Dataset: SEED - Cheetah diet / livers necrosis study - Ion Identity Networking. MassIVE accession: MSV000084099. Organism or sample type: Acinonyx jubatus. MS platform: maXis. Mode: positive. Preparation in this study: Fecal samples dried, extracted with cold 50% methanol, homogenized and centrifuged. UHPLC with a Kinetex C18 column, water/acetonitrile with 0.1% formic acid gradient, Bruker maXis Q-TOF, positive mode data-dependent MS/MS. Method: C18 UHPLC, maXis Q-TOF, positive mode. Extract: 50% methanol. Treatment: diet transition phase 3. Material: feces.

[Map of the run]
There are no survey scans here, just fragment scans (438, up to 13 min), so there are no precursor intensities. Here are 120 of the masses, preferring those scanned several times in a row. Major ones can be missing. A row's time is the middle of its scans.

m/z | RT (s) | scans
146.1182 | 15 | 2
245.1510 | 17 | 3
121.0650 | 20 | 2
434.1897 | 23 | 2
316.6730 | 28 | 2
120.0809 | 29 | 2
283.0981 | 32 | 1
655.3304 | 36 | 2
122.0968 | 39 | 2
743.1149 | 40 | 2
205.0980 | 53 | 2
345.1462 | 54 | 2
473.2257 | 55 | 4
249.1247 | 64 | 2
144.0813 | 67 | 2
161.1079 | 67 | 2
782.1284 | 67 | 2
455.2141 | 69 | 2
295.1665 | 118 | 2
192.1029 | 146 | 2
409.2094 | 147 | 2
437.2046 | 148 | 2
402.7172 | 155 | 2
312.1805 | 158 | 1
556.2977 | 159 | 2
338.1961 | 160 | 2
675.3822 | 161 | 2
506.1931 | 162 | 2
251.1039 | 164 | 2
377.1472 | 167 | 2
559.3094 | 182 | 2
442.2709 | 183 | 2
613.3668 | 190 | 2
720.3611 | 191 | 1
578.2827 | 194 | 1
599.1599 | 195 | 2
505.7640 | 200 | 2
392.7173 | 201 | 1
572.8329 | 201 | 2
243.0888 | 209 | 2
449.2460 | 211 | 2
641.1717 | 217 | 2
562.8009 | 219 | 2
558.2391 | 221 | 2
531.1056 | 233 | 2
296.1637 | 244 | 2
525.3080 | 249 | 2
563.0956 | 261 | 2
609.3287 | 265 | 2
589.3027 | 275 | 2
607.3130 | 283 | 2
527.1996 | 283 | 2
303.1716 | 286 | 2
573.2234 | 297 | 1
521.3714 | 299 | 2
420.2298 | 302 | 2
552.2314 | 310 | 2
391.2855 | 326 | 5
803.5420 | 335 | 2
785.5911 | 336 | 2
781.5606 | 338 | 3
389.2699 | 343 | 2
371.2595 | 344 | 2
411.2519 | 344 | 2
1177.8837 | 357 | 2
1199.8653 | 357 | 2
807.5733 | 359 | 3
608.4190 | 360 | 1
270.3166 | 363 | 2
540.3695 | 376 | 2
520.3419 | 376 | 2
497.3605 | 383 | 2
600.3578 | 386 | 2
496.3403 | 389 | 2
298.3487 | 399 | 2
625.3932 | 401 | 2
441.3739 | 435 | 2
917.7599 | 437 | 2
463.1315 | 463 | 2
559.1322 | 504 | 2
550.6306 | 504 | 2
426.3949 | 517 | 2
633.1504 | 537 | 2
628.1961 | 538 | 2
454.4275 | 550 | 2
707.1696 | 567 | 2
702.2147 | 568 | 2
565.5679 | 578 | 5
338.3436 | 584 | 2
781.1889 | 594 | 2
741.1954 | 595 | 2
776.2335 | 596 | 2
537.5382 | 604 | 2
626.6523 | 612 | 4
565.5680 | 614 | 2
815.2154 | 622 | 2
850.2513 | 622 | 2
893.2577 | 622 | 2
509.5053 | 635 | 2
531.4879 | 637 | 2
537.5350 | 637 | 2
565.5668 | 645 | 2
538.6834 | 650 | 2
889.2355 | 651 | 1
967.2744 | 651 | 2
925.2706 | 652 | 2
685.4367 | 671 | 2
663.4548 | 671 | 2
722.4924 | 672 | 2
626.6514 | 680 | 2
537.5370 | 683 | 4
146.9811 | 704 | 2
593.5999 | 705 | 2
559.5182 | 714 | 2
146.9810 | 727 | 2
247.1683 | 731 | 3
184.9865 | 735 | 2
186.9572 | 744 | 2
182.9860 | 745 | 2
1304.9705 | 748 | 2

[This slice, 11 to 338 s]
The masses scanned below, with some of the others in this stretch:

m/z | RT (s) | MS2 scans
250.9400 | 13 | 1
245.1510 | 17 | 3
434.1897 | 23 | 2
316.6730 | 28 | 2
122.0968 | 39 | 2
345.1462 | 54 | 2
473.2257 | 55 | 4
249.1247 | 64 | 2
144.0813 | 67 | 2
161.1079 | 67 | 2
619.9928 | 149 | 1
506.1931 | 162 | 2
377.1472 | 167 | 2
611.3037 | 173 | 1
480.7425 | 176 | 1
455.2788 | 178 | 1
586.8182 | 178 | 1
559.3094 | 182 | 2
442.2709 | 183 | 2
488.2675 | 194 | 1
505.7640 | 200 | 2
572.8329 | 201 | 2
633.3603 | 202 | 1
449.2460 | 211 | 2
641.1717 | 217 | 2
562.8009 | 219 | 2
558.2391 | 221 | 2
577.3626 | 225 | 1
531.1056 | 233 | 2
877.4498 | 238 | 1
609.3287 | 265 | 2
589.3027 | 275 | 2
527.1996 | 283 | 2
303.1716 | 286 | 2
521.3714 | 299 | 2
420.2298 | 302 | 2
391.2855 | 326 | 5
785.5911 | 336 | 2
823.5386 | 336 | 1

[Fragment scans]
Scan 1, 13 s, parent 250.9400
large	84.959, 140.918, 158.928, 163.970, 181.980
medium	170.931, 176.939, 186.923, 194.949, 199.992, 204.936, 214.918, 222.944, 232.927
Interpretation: Likely inorganic or metal-containing ion.

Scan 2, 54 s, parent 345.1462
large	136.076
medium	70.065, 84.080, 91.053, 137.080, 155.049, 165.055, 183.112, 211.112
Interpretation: Tentatively Tyr-Tyr, NC(Cc1ccc(O)cc1)C(=O)NC(Cc1ccc(O)cc1)C(=O)O or a related isomer (C18H20N2O5, [M+H]+). Likely class: Carboxylic acids and derivatives.

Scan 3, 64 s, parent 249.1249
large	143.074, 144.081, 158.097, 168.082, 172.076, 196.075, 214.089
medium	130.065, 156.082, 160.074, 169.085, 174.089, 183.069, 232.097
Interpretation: Precursor loses NH3 to 232.097. Ion C13H17N2O3+, likely [M+H]+ of C13H16N2O3; structure open.
Chance of each structure for C13H16N2O3 [M+H]+:
  2-amino-3-[2-(2-hydroxyethyl)-1H-indol-3-yl]propanoic acid, NC(Cc1c(CCO)[nH]c2ccccc12)C(=O)O (0.26)
  NC(CC12COCC1Nc1ccccc12)C(=O)O (0.06)
  NC(CC12CCOC1Nc1ccccc12)C(=O)O (0.04)
  NC(CC12OCCC1Nc1ccccc12)C(=O)O (0.04)
  something else (0.60)

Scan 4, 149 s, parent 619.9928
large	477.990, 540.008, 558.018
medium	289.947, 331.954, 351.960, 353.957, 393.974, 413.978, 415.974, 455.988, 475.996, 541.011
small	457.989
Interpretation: Likely inorganic or metal-containing ion.

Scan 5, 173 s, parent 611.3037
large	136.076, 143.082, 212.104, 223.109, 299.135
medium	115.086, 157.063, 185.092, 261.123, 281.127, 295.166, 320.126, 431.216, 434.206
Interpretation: Ion C27H43N6O10+, likely [M+H]+ of C27H42N6O10; structure open. Likely class: Polypeptides. A better scan would help confirm this.

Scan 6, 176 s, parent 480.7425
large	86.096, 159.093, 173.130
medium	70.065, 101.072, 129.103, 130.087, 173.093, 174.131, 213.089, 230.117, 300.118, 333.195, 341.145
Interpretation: By mass alone: 130.087 C6H12NO2+, 129.103 C6H13N2O+, 101.072 C4H9N2O+, 86.096 C5H12N+, 70.065 C4H8N+. Possible markers: 86.096 (leucine or isoleucine immonium).

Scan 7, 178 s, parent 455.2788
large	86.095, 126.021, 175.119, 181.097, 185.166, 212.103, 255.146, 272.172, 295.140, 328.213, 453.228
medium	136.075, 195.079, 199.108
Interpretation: Not annotated.

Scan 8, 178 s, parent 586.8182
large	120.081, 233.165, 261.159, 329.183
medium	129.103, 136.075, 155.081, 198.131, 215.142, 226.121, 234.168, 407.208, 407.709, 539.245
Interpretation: By mass alone: 129.103 C6H13N2O+, 120.081 C8H10N+. Possible markers: 120.081 (phenylalanine immonium).

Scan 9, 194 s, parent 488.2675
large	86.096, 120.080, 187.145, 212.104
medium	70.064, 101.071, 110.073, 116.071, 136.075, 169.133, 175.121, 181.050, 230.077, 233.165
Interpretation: By mass alone: 116.071 C5H10NO2+, 101.071 C4H9N2O+, 86.096 C5H12N+, 70.064 C4H8N+. Possible markers: 86.096 (leucine or isoleucine immonium), 70.064 (proline immonium).

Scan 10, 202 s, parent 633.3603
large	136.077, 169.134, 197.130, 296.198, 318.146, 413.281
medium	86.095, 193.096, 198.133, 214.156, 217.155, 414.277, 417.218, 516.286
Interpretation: Ion C31H49N6O8+, likely [M+H]+ of C31H48N6O8; structure open. Likely class: Polypeptides.
Chance of each structure for C31H48N6O8 [M+H]+:
  CC(C)C(NC(=O)C(NC(=O)C(NC(=O)C1CCCN1C(=O)C(Cc1ccc(O)cc1)NC(=O)CN)C(C)C)C(C)C)C(=O)O (in silico) (0.22)
  something else (0.78)

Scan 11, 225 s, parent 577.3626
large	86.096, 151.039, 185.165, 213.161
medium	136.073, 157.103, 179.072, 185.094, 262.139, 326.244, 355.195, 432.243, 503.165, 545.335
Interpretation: By mass alone: 157.103 C12H13+, 86.096 C5H12N+. Possible markers: 86.096 (leucine or isoleucine immonium).

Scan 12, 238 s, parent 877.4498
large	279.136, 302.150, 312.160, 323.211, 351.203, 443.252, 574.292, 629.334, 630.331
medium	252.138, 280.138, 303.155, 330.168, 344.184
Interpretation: No confident match or formula.

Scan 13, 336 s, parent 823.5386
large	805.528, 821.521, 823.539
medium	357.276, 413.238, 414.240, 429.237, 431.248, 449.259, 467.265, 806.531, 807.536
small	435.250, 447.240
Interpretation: Precursor loses H2O to 805.528.

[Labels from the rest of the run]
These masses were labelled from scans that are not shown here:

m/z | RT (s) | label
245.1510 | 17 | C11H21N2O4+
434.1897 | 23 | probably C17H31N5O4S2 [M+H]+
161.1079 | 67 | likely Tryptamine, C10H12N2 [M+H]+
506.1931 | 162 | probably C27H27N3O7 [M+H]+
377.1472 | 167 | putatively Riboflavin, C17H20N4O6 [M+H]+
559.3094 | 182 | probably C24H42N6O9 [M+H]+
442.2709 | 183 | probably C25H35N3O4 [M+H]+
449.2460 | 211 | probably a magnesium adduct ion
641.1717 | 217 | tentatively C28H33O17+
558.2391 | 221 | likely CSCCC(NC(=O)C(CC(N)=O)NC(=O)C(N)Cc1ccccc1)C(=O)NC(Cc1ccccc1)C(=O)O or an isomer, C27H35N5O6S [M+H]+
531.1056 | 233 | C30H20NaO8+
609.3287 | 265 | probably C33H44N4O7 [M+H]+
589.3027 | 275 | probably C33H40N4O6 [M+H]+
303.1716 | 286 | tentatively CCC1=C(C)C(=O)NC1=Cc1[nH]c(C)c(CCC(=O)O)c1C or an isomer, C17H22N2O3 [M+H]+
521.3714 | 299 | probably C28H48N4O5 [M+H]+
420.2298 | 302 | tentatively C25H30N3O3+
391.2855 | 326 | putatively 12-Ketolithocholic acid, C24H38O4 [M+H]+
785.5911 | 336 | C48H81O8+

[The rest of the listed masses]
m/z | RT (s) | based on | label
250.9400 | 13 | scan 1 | probably an inorganic or metal-containing ion
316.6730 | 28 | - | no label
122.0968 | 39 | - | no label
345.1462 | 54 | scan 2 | tentatively Tyr-Tyr or an isomer, C18H20N2O5 [M+H]+
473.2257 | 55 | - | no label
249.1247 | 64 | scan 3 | probably C13H16N2O3 [M+H]+
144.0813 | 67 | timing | probably [M+H-NH3]+ of the molecule that gives 161.1079 (likely Tryptamine)
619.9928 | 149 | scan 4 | probably an inorganic or metal-containing ion
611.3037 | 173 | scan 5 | probably C27H42N6O10 [M+H]+
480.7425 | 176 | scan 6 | no label
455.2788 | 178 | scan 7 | no label
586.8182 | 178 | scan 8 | no label
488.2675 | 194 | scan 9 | no label
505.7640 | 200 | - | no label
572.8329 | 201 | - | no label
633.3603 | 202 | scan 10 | probably C31H48N6O8 [M+H]+
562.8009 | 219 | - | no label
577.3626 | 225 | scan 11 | no label
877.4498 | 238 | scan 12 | no label
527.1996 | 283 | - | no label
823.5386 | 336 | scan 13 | no label

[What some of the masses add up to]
- At 67 s, 2 masses probably come from one molecule, likely Tryptamine (C10H12N2): 161.1079 [M+H]+ and 144.0813 [M+H-NH3]+.